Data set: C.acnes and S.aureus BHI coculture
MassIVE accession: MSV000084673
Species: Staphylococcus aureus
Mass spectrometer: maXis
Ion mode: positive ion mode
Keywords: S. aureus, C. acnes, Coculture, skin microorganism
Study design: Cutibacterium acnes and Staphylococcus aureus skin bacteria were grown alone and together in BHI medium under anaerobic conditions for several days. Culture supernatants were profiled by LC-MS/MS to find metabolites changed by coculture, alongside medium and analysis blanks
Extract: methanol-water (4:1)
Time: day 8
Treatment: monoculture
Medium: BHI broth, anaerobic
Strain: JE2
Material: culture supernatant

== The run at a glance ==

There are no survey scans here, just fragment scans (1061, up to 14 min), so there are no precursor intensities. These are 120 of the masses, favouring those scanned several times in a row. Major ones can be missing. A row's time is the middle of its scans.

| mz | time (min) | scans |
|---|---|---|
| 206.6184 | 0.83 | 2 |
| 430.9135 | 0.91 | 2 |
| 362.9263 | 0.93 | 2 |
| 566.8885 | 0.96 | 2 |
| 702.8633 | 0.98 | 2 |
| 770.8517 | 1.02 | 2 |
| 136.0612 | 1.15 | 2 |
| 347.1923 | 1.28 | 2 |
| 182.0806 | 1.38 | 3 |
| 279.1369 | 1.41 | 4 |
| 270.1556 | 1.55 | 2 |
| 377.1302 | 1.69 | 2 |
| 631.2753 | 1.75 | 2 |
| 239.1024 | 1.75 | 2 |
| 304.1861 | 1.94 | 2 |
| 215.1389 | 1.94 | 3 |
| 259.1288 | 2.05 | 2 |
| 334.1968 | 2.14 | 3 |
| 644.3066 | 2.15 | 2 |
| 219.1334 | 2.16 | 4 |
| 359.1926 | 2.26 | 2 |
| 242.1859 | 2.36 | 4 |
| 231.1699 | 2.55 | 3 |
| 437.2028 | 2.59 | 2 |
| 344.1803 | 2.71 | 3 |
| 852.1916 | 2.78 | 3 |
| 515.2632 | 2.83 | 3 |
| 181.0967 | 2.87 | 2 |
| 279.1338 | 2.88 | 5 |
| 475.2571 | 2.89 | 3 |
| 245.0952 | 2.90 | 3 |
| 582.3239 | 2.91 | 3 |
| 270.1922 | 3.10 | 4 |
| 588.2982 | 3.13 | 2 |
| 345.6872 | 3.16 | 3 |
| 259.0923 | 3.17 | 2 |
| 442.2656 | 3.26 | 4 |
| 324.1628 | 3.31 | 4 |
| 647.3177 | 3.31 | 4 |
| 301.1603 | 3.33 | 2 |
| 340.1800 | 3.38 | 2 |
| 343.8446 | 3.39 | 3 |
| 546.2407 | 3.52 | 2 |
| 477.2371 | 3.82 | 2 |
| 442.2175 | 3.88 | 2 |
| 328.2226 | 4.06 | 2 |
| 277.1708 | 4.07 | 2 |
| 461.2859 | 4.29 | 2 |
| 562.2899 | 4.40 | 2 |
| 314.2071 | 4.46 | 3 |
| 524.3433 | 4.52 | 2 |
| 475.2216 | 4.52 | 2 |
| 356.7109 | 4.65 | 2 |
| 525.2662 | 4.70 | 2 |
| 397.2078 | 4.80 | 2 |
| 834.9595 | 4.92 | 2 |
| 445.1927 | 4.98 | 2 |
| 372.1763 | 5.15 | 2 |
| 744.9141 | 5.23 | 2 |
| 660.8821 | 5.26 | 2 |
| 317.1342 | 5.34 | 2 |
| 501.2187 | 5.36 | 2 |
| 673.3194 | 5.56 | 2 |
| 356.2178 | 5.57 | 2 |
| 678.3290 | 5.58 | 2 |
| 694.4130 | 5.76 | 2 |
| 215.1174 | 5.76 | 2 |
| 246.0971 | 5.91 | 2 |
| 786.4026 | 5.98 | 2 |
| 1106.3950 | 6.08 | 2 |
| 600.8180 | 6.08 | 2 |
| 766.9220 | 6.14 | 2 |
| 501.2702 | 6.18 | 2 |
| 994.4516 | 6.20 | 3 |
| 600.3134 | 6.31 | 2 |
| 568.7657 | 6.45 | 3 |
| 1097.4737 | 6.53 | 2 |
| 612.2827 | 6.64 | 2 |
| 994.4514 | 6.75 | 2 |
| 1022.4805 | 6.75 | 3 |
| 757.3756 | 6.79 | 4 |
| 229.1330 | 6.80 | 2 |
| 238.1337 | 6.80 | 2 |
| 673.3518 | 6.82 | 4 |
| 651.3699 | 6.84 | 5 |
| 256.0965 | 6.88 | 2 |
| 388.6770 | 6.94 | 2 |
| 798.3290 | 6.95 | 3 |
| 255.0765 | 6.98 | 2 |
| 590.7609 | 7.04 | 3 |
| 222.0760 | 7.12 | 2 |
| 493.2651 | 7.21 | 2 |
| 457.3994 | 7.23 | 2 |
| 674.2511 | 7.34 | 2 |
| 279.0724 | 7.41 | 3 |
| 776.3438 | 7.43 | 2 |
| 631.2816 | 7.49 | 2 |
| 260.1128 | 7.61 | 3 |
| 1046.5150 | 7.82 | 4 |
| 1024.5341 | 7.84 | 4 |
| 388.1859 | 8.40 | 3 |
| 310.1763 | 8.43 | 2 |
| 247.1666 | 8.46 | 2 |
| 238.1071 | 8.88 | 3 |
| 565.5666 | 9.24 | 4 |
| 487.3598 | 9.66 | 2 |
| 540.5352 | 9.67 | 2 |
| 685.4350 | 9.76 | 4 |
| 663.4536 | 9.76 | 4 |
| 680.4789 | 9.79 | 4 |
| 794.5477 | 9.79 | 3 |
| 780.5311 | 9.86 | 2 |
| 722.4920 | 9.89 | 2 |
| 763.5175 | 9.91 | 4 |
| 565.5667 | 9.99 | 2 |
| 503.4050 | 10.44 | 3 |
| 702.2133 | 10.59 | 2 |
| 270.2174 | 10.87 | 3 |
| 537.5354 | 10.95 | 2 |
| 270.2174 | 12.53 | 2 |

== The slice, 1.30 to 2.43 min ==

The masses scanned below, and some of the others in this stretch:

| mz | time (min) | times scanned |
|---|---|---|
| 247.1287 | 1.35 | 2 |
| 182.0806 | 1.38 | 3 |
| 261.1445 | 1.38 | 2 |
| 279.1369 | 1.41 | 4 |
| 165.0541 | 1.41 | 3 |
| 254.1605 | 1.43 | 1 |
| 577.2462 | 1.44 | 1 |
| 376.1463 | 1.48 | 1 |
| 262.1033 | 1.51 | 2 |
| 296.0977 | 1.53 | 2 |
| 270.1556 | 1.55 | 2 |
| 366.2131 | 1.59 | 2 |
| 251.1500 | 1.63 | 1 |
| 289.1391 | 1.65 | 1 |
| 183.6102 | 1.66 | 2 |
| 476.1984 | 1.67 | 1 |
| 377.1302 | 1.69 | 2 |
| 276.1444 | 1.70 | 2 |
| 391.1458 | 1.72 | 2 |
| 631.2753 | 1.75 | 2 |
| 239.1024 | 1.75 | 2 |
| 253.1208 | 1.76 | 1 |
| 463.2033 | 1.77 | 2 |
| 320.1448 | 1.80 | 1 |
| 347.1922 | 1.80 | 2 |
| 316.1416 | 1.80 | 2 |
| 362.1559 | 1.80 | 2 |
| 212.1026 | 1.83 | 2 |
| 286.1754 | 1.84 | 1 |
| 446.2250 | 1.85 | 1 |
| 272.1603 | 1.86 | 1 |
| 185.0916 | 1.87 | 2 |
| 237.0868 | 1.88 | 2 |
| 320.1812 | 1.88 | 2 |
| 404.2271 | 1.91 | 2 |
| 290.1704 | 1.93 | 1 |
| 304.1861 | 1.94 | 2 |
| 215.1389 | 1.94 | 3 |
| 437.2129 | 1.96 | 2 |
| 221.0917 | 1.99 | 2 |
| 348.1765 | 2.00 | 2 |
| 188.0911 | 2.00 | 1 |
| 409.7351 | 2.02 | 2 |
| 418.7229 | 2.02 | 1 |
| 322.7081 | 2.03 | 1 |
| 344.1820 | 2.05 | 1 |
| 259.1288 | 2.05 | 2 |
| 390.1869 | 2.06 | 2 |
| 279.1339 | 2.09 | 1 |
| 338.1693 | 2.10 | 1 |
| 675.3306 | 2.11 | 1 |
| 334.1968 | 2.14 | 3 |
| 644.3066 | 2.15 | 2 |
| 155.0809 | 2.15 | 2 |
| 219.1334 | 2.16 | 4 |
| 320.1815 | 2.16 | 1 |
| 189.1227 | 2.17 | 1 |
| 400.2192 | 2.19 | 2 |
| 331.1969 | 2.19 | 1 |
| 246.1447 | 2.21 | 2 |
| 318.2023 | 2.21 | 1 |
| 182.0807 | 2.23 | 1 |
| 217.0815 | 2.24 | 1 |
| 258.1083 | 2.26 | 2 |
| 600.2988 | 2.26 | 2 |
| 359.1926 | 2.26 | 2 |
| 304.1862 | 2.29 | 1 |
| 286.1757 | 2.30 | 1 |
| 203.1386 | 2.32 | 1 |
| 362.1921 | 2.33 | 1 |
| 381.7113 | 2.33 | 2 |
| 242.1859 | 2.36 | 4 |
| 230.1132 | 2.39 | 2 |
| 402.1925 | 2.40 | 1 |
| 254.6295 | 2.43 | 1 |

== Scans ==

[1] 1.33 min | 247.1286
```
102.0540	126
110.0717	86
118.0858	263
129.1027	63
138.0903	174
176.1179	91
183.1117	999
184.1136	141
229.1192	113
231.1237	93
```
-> [M+H]+ of C10H18N2O5; a weak lead is H-glu-val-oh, CC(C)C(NC(=O)C(N)CCC(=O)O)C(=O)O or something close to it. Class: Carboxylic acids and derivatives.
Assigned peaks:
m/z 183.1117 C9H15N2O2+ (CH2O2 + H2O lost)
m/z 138.0903 C8H12NO+
m/z 118.0858 C5H12NO2+
m/z 102.0540 C4H8NO2+

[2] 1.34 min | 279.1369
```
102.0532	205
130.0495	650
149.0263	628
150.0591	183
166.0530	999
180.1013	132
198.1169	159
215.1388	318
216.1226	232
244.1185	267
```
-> Formula candidates: C11H23N2O4S+ 0.89. If right, neutral C11H22N2O4S, [M+H]+. Assuming C11H23N2O4S+: peaks explained: 216.1226 C10H18NO4+, 215.1388 C10H19N2O3+, 180.1013 C10H14NO2+, 166.0530 C5H12NO3S+, 149.0263 C5H9O3S+, 130.0495 C5H8NO3+.

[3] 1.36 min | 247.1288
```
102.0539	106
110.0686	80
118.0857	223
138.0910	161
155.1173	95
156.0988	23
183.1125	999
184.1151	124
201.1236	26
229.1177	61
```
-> [M+H]+ of C10H18N2O5; a weak lead is H-glu-val-oh, CC(C)C(NC(=O)C(N)CCC(=O)O)C(=O)O or something close to it. Class: Carboxylic acids and derivatives.
Assigned peaks:
m/z 229.1177 C10H17N2O4+ (H2O lost)
m/z 183.1125 C9H15N2O2+ (CH2O2 + H2O lost)
m/z 155.1173 C8H15N2O+ (C2H4O4 lost)
m/z 138.0910 C8H12NO+
m/z 118.0857 C5H12NO2+
m/z 102.0539 C4H8NO2+

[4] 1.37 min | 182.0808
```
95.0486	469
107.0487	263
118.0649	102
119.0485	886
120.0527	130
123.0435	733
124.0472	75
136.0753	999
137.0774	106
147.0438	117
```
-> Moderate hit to Tyrosine, C(N)(Cc1ccc(O)cc1)C(=O)O; C9H11NO3 as [M+H]+. The formula is firmer than the structure. Belongs to Organic acids and derivatives > Carboxylic acids and derivatives.
Assigned peaks:
m/z 147.0438 C9H7O2+ (H2O + NH3 lost)
m/z 136.0753 C8H10NO+ (CH2O2 lost)
m/z 123.0435 C7H7O2+ (C2H5NO lost)
m/z 119.0485 C8H7O+ (CH5NO2 lost)
m/z 107.0487 C7H7O+ (C2H5NO2 lost)
m/z 95.0486 C6H7O+ (C3H5NO2 lost)

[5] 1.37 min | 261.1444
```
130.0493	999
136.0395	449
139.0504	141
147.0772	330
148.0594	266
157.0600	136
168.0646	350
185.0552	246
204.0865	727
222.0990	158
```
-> Best ion formula, uncertain: C11H21N2O5+. The call may need more than this one scan.
Assigned peaks:
m/z 204.0865 C8H14NO5+ (C3H7N lost)
m/z 168.0646 C8H10NO3+
m/z 157.0600 C6H9N2O3+
m/z 148.0594 C5H10NO4+
m/z 139.0504 C6H7N2O2+
m/z 136.0395 C7H6NO2+
m/z 130.0493 C5H8NO3+

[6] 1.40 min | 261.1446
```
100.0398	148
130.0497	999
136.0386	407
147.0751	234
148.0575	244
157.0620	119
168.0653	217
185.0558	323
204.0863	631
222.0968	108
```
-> Best ion formula, uncertain: C11H21N2O5+. This scan alone may not settle the call.
Assigned peaks:
m/z 204.0863 C8H14NO5+ (C3H7N lost)
m/z 168.0653 C8H10NO3+
m/z 147.0751 C5H11N2O3+
m/z 136.0386 C7H6NO2+
m/z 130.0497 C5H8NO3+
m/z 100.0398 C4H6NO2+

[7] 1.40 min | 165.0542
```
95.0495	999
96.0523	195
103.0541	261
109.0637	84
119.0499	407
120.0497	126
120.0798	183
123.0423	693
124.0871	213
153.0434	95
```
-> Comes out with scan 4, and the two masses fit one molecule, C9H11NO3, as [M+H]+ there and [M+H-NH3]+ here. Without that clue: Mass differences fit C2H2O to 123.0423. By mass alone: 103.0541 C8H7+.

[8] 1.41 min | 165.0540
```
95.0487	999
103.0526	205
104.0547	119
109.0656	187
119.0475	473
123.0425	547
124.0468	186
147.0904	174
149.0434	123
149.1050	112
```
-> Appears at about the same time as scan 4, and together they fit one molecule, C9H11NO3, as [M+H]+ there and [M+H-NH3]+ here. Going by this scan only: Mass differences fit C2H2O to 123.0425, CH2O2 to 119.0475. By mass alone: 95.0487 C6H7O+.

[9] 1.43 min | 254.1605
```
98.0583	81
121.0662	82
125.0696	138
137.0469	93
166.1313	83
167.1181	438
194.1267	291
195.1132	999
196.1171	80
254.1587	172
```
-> Composition C11H20N5O2+; not identified further. This scan alone may not settle the call.

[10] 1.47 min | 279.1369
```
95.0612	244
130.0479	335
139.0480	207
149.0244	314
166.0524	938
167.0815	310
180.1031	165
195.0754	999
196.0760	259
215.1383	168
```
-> No annotation.

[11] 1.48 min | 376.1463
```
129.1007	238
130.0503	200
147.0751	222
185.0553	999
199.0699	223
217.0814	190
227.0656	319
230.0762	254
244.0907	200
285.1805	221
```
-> [M+H]+ of C13H21N5O8; a weak lead is Asp-Asn-Gln, NC(=O)CCC(NC(=O)C(CC(N)=O)NC(=O)C(N)CC(=O)O)C(=O)O or something close to it. This scan alone may not settle the call.
Candidates for C13H21N5O8 [M+H]+, with the chance of each:
0.11 Asp-Asn-Gln, NC(=O)CCC(NC(=O)C(CC(N)=O)NC(=O)C(N)CC(=O)O)C(=O)O
0.03 Asn-Asp-Gln, NC(=O)CCC(NC(=O)C(CC(=O)O)NC(=O)C(N)CC(N)=O)C(=O)O
0.86 none of these
Assigned peaks:
m/z 244.0907 C9H14N3O5+
m/z 230.0762 C8H12N3O5+
m/z 227.0656 C9H11N2O5+
m/z 217.0814 C8H13N2O5+
m/z 199.0699 C8H11N2O4+
m/z 185.0553 C7H9N2O4+
m/z 147.0751 C5H11N2O3+

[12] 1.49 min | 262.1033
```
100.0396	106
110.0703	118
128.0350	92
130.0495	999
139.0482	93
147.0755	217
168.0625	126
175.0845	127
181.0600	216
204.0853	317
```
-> Likely formula C9H15N3O6 ([M+H]+, ion C9H16N3O6+). Class: Carboxylic acids and derivatives.
Candidates for C9H15N3O6 [M+H]+, with the chance of each:
0.10 aspartylglutamine, NC(=O)CCC(NC(=O)C(N)CC(=O)O)C(=O)O
0.90 none of these
Assigned peaks:
m/z 204.0853 C8H14NO5+ (CH2N2O lost)
m/z 181.0600 C8H9N2O3+
m/z 147.0755 C5H11N2O3+
m/z 130.0495 C5H8NO3+
m/z 110.0703 C5H8N3+
m/z 100.0396 C4H6NO2+

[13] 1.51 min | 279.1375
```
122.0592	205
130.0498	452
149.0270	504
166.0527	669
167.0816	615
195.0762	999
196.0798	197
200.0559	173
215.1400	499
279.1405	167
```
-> Best ion formula, uncertain: C19H19O2+. The call may need more than this one scan. Some main peaks are unassigned, so the spectrum may be mixed.

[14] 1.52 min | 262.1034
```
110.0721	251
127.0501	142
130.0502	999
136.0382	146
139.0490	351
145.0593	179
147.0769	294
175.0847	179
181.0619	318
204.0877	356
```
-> Likely formula C9H15N3O6 ([M+H]+, ion C9H16N3O6+). This scan alone may not settle the call.
Candidates for C9H15N3O6 [M+H]+, with the chance of each:
0.21 aspartylglutamine, NC(=O)CCC(NC(=O)C(N)CC(=O)O)C(=O)O
0.08 gamma-Glutamylasparagine, NC(=O)CC(NC(=O)CCC(N)C(=O)O)C(=O)O
0.05 Asn-Glu, NC(=O)CC(N)C(=O)NC(CCC(=O)O)C(=O)O
0.66 none of these
Assigned peaks:
m/z 145.0593 C5H9N2O3+
m/z 139.0490 C6H7N2O2+
m/z 136.0382 C7H6NO2+
m/z 130.0502 C5H8NO3+
m/z 127.0501 C5H7N2O2+

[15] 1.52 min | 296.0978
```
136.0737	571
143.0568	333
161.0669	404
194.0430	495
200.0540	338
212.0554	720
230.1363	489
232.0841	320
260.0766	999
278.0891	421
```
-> Likely formula C10H17NO9 ([M+H]+, ion C10H18NO9+).

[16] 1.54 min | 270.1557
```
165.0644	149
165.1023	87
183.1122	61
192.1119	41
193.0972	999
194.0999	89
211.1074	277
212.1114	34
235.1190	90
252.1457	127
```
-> Likely formula C11H19N5O3 ([M+H]+, ion C11H20N5O3+).
Candidates for C11H19N5O3 [M+H]+, with the chance of each:
0.16 N=C(N)NCCCC1NC(=O)C2(O)CCCN2C1=O (in silico)
0.03 N=C(N)NCCCC1(O)NC(=O)C2CCCN2C1=O (in silico)
0.81 none of these
Assigned peaks:
m/z 211.1074 C10H15N2O3+ (CH5N3 lost)
m/z 193.0972 C10H13N2O2+ (CH7N3O lost)
m/z 192.1119 C10H14N3O+ (CH6N2O2 lost)
m/z 183.1122 C9H15N2O2+ (C2H5N3O lost)
m/z 165.1023 C9H13N2O+
m/z 165.0644 C8H9N2O2+

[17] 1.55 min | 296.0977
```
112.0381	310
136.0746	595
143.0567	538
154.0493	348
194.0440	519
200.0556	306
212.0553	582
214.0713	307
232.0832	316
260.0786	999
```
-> Composition C10H18NO9+; not identified further. This scan alone may not settle the call.
Assigned peaks:
m/z 212.0553 C9H10NO5+
m/z 194.0440 C9H8NO4+
m/z 154.0493 C7H8NO3+
m/z 136.0746 C8H10NO+
m/z 112.0381 C5H6NO2+

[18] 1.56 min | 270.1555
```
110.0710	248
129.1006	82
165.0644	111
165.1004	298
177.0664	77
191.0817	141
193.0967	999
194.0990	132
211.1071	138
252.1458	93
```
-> Likely formula C11H19N5O3 ([M+H]+, ion C11H20N5O3+).
Assigned peaks:
m/z 211.1071 C10H15N2O3+ (CH5N3 lost)
m/z 193.0967 C10H13N2O2+ (CH7N3O lost)
m/z 165.1004 C7H11N5+•
m/z 165.0644 C8H9N2O2+
m/z 110.0710 C5H8N3+

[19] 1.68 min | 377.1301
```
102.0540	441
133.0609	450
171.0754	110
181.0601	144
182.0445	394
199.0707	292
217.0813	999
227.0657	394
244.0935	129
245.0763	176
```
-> [M+H]+ of C13H20N4O9; a weak lead is Asp-Glu-Asn, NC(=O)CC(NC(=O)C(CCC(=O)O)NC(=O)C(N)CC(=O)O)C(=O)O or something close to it.
Assigned peaks:
m/z 245.0763 C9H13N2O6+
m/z 227.0657 C9H11N2O5+
m/z 217.0813 C8H13N2O5+
m/z 199.0707 C8H11N2O4+
m/z 182.0445 C8H8NO4+
m/z 181.0601 C8H9N2O3+
m/z 171.0754 C7H11N2O3+
m/z 133.0609 C4H9N2O3+
m/z 102.0540 C4H8NO2+

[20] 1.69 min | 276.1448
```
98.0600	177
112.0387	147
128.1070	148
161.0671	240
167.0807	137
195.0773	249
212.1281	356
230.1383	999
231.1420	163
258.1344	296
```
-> Best ion formula, uncertain: C12H22NO6+. This scan alone may not settle the call.
Assigned peaks:
m/z 230.1383 C11H20NO4+ (CH2O2 lost)
m/z 212.1281 C11H18NO3+ (CH2O2 + H2O lost)
m/z 128.1070 C7H14NO+
m/z 112.0387 C5H6NO2+
m/z 98.0600 C5H8NO+

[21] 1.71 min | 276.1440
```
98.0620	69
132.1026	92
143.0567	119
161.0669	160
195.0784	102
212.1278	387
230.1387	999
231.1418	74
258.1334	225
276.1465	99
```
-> Best ion formula, uncertain: C12H22NO6+. This scan alone may not settle the call.
Assigned peaks:
m/z 258.1334 C12H20NO5+ (H2O lost)
m/z 230.1387 C11H20NO4+ (CH2O2 lost)
m/z 212.1278 C11H18NO3+ (CH2O2 + H2O lost)

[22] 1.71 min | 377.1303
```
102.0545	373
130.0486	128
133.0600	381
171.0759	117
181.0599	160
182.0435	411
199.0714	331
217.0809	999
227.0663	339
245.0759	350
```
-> [M+H]+ of C13H20N4O9; a weak lead is Asp-Glu-Asn, NC(=O)CC(NC(=O)C(CCC(=O)O)NC(=O)C(N)CC(=O)O)C(=O)O or something close to it.
Assigned peaks:
m/z 245.0759 C9H13N2O6+
m/z 227.0663 C9H11N2O5+
m/z 217.0809 C8H13N2O5+
m/z 199.0714 C8H11N2O4+
m/z 182.0435 C8H8NO4+
m/z 181.0599 C8H9N2O3+
m/z 171.0759 C7H11N2O3+
m/z 133.0600 C4H9N2O3+
m/z 130.0486 C5H8NO3+
m/z 102.0545 C4H8NO2+

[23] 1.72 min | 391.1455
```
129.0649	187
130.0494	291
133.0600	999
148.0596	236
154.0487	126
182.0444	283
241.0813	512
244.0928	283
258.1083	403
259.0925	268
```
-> [M+H]+ of C14H22N4O9; a weak lead is Glu-Glu-Asn, NC(=O)CC(NC(=O)C(CCC(=O)O)NC(=O)C(N)CCC(=O)O)C(=O)O or something close to it.
Assigned peaks:
m/z 259.0925 C10H15N2O6+
m/z 244.0928 C11H16O6+•
m/z 241.0813 C10H13N2O5+
m/z 182.0444 C8H8NO4+
m/z 154.0487 C7H8NO3+
m/z 148.0596 C5H10NO4+
m/z 133.0600 C4H9N2O3+
m/z 130.0494 C5H8NO3+
m/z 129.0649 C5H9N2O2+

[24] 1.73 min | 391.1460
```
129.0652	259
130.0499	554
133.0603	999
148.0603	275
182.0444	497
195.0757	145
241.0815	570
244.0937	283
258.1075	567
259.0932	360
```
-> [M+H]+ of C14H22N4O9; a weak lead is Glu-Glu-Asn, NC(=O)CC(NC(=O)C(CCC(=O)O)NC(=O)C(N)CCC(=O)O)C(=O)O or something close to it.
Assigned peaks:
m/z 259.0932 C13H13N3O3+•
m/z 258.1075 C10H16N3O5+
m/z 241.0815 C10H13N2O5+
m/z 195.0757 C9H11N2O3+
m/z 182.0444 C8H8NO4+
m/z 148.0603 C5H10NO4+
m/z 133.0603 C4H9N2O3+
m/z 130.0499 C5H8NO3+
m/z 129.0652 C5H9N2O2+

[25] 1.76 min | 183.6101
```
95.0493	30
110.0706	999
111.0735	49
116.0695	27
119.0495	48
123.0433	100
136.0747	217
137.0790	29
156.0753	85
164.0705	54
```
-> No confident match or formula.

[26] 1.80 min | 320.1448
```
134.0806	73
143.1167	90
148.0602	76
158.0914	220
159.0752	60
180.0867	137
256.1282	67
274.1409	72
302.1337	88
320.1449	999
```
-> Formula C12H21N3O7 ([M+H]+), rings plus double bonds: 4. No structure assigned.
Assigned peaks:
m/z 320.1449 precursor
m/z 302.1337 C12H20N3O6+ (H2O lost)
m/z 256.1282 C11H18N3O4+ (CH2O2 + H2O lost)
m/z 180.0867 C6H14NO5+
m/z 159.0752 C6H11N2O3+
m/z 158.0914 C6H12N3O2+
m/z 148.0602 C5H10NO4+
m/z 143.1167 C7H15N2O+
m/z 134.0806 C5H12NO3+

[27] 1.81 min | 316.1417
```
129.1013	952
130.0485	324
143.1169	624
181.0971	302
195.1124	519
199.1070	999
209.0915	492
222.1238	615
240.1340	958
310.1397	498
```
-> Formula candidates: C13H23N3O4P+ 0.16.

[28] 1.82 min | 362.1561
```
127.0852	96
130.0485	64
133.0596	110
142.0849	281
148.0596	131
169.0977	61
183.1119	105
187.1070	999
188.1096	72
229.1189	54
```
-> [M+H]+ of C14H23N3O8; a weak lead is Asp-Val-Glu, CC(C)C(NC(=O)C(N)CC(=O)O)C(=O)NC(CCC(=O)O)C(=O)O or something close to it.
Candidates for C14H23N3O8 [M+H]+, with the chance of each:
0.33 Asp-Val-Glu, CC(C)C(NC(=O)C(N)CC(=O)O)C(=O)NC(CCC(=O)O)C(=O)O
0.67 none of these
Assigned peaks:
m/z 187.1070 C8H15N2O3+
m/z 183.1119 C9H15N2O2+
m/z 148.0596 C5H10NO4+
m/z 142.0849 C7H12NO2+
m/z 133.0596 C4H9N2O3+
m/z 130.0485 C5H8NO3+
m/z 127.0852 C6H11N2O+

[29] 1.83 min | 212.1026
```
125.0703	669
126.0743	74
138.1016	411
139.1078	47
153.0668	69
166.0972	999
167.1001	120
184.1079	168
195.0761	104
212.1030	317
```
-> Likely formula C9H13N3O3 ([M+H]+, ion C9H14N3O3+). Class: Carboxylic acids and derivatives.
Assigned peaks:
m/z 212.1030 precursor
m/z 195.0761 C9H11N2O3+ (NH3 lost)
m/z 184.1079 C8H14N3O2+ (CO lost)
m/z 166.0972 C8H12N3O+ (CH2O2 lost)
m/z 138.1016 C7H12N3+ (C2H2O3 lost)
m/z 125.0703 C6H9N2O+ (C3H5NO2 lost)

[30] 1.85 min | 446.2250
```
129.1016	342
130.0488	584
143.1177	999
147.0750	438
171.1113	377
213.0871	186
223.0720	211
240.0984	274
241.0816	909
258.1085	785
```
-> Likely formula C18H31N5O8 ([M+H]+, ion C18H32N5O8+).
Assigned peaks:
m/z 258.1085 C12H18O6+•
m/z 241.0816 C10H13N2O5+
m/z 171.1113 C8H15N2O2+
m/z 147.0750 C5H11N2O3+
m/z 143.1177 C7H15N2O+
m/z 130.0488 C5H8NO3+
m/z 129.1016 C6H13N2O+

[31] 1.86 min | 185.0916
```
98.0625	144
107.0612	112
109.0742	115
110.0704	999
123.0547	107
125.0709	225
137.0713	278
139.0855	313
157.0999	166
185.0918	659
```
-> Best ion formula, uncertain: C8H13N2O3+.

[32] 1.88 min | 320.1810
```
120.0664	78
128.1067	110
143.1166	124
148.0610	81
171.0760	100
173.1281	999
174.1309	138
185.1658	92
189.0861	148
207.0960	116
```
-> Likely formula C13H25N3O6 ([M+H]+, ion C13H26N3O6+).
Candidates for C13H25N3O6 [M+H]+, with the chance of each:
0.06 Leu-Ser-Thr, CC(C)CC(N)C(=O)NC(CO)C(=O)NC(C(=O)O)C(C)O
0.04 Ile-Ser-Thr, CCC(C)C(N)C(=O)NC(CO)C(=O)NC(C(=O)O)C(C)O
0.03 Ser-Leu-Thr, CC(C)CC(NC(=O)C(N)CO)C(=O)NC(C(=O)O)C(C)O
0.87 none of these
Assigned peaks:
m/z 207.0960 C7H15N2O5+
m/z 189.0861 C7H13N2O4+
m/z 173.1281 C8H17N2O2+
m/z 171.0760 C7H11N2O3+
m/z 143.1166 C7H15N2O+
m/z 128.1067 C7H14NO+

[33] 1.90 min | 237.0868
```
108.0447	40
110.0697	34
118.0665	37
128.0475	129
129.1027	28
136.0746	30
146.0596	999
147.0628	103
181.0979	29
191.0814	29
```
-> Best ion formula, uncertain: C11H13N2O4+. This scan alone may not settle the call.
Candidates for C11H12N2O4 [M+H]+, with the chance of each:
0.08 Formylkynurenine, NC(CC(=O)c1ccccc1NC=O)C(=O)O
0.03 3-(3-hydroxy-2-oxo-2,3-dihydro-1H-indol-3-yl)-alanine, NC(CC1(O)C(=O)Nc2ccccc21)C(=O)O
0.89 none of these
Assigned peaks:
m/z 146.0596 C9H8NO+ (C2H5NO3 lost)
m/z 108.0447 C6H6NO+

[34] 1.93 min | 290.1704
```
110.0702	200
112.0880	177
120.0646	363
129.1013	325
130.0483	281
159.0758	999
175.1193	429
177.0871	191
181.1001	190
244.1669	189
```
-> Composition C12H24N3O5+; not identified further. Another ion of the same compound would help confirm this.
Assigned peaks:
m/z 177.0871 C6H13N2O4+
m/z 159.0758 C6H11N2O3+
m/z 130.0483 C5H8NO3+
m/z 129.1013 C6H13N2O+
m/z 120.0646 C4H10NO3+
m/z 110.0702 C5H8N3+

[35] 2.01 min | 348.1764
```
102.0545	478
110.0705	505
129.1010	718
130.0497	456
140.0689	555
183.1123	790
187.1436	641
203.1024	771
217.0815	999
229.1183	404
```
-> Likely formula C14H25N3O7 ([M+H]+, ion C14H26N3O7+).
Assigned peaks:
m/z 217.0815 C8H13N2O5+
m/z 203.1024 C8H15N2O4+
m/z 187.1436 C9H19N2O2+
m/z 183.1123 C9H15N2O2+
m/z 130.0497 C5H8NO3+
m/z 129.1010 C6H13N2O+
m/z 110.0705 C5H8N3+
m/z 102.0545 C4H8NO2+

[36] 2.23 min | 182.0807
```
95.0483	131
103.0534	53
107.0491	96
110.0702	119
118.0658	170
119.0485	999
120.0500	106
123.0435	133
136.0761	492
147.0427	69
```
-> Composition C9H12NO3+; not identified further. Class: Carboxylic acids and derivatives.
Assigned peaks:
m/z 147.0427 C9H7O2+ (H2O + NH3 lost)
m/z 123.0435 C7H7O2+ (C2H5NO lost)
m/z 119.0485 C8H7O+ (CH5NO2 lost)
m/z 107.0491 C7H7O+ (C2H5NO2 lost)
m/z 103.0534 C8H7+ (CH5NO3 lost)
m/z 95.0483 C6H7O+ (C3H5NO2 lost)

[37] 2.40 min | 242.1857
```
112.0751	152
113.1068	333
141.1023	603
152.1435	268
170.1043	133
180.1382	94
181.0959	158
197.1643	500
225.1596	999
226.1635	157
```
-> Likely formula C12H23N3O2 ([M+H]+, ion C12H24N3O2+).
Candidates for C12H23N3O2 [M+H]+, with the chance of each:
0.25 3-(4-aminobutyl)-6-(2-methylpropyl)piperazine-2,5-dione, CC(C)CC1NC(=O)C(CCCCN)NC1=O
0.06 3-(4-aminobutyl)-6-[(2S)-butan-2-yl]piperazine-2,5-dione, CCC(C)C1NC(=O)C(CCCCN)NC1=O (in silico)
0.69 none of these
Assigned peaks:
m/z 225.1596 C12H21N2O2+ (NH3 lost)
m/z 197.1643 C11H21N2O+ (CH3NO lost)
m/z 180.1382 C11H18NO+ (CH6N2O lost)
m/z 152.1435 C10H18N+ (C2H6N2O2 lost)
m/z 141.1023 C7H13N2O+
m/z 113.1068 C6H13N2+
m/z 112.0751 C6H10NO+

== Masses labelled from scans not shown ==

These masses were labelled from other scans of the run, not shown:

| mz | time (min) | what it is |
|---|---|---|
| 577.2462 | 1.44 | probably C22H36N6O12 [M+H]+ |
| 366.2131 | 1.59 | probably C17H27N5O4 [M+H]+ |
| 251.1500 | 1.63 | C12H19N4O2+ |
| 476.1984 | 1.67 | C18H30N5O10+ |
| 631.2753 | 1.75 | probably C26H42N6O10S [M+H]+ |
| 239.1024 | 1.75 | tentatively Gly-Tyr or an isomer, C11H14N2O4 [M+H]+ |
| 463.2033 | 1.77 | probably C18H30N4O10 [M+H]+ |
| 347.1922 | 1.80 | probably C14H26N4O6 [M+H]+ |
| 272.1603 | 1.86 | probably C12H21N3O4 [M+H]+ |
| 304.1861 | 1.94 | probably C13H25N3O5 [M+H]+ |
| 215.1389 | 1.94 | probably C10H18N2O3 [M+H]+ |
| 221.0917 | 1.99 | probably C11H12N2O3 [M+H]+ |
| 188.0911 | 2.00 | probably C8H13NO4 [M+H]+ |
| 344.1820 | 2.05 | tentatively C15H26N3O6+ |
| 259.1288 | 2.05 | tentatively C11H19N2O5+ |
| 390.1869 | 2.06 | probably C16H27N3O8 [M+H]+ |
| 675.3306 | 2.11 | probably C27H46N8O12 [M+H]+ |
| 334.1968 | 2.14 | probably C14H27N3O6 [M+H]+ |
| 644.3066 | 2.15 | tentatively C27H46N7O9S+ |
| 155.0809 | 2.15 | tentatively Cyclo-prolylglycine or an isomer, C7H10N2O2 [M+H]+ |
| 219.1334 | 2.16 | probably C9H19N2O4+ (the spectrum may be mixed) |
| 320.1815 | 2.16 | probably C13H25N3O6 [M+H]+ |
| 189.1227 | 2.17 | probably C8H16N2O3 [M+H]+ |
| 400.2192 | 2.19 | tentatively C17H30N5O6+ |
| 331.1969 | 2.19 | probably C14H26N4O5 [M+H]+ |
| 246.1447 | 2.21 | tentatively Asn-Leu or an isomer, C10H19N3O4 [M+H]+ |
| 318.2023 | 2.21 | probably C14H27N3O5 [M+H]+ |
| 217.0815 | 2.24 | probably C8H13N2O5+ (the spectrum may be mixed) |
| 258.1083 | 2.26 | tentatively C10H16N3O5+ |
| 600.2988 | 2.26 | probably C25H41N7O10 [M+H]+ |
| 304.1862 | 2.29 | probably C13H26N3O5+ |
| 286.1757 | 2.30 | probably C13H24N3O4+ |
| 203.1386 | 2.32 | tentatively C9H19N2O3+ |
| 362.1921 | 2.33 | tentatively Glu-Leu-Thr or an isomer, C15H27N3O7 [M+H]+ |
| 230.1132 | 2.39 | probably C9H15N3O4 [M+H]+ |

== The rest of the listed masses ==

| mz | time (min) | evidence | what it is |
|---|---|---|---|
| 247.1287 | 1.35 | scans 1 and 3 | tentatively H-glu-val-oh or an isomer, C10H18N2O5 [M+H]+ |
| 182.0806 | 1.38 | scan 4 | tentatively Tyrosine or an isomer, C9H11NO3 [M+H]+ |
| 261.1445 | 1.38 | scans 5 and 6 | tentatively C11H21N2O5+ |
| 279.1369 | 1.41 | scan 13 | tentatively C19H19O2+ (the spectrum may be mixed) |
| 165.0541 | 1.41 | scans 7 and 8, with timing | probably [M+H-NH3]+ of the molecule that gives 182.0806 (tentatively Tyrosine or an isomer) |
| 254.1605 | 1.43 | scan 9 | probably C11H20N5O2+ |
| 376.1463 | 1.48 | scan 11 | tentatively Asp-Asn-Gln or an isomer, C13H21N5O8 [M+H]+ |
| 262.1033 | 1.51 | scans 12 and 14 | probably C9H15N3O6 [M+H]+ |
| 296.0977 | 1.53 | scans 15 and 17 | probably C10H17NO9 [M+H]+ |
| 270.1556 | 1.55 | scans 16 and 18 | probably C11H19N5O3 [M+H]+ |
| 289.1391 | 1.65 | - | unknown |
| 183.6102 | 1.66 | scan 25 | unknown |
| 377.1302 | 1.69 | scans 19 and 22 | tentatively Asp-Glu-Asn or an isomer, C13H20N4O9 [M+H]+ |
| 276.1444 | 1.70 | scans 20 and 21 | tentatively C12H22NO6+ |
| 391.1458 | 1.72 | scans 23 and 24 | tentatively Glu-Glu-Asn or an isomer, C14H22N4O9 [M+H]+ |
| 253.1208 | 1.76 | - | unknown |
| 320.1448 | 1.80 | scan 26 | probably C12H21N3O7 [M+H]+ |
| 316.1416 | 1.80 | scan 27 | unknown |
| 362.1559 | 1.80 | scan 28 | tentatively Asp-Val-Glu or an isomer, C14H23N3O8 [M+H]+ |
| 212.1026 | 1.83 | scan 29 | probably C9H13N3O3 [M+H]+ |
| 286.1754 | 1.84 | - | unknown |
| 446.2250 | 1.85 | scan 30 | probably C18H31N5O8 [M+H]+ |
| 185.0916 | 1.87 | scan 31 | tentatively C8H13N2O3+ |
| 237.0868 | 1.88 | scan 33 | tentatively C11H13N2O4+ |
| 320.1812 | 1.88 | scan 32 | probably C13H25N3O6 [M+H]+ |
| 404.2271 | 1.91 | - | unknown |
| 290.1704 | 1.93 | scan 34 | probably C12H24N3O5+ |
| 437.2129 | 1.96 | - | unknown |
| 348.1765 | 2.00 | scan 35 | probably C14H25N3O7 [M+H]+ |
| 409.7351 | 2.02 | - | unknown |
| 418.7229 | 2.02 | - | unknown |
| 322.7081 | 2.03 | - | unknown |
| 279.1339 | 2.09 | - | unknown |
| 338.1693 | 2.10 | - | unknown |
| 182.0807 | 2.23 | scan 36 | C9H12NO3+ |
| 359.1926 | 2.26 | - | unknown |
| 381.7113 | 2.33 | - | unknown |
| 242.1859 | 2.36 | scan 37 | probably C12H23N3O2 [M+H]+ |
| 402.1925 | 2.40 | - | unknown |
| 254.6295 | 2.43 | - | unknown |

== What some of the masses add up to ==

- At 1.38 min, 2 masses probably come from one molecule, tentatively Tyrosine or an isomer (C9H11NO3): 182.0806 [M+H]+ and 165.0541 [M+H-NH3]+.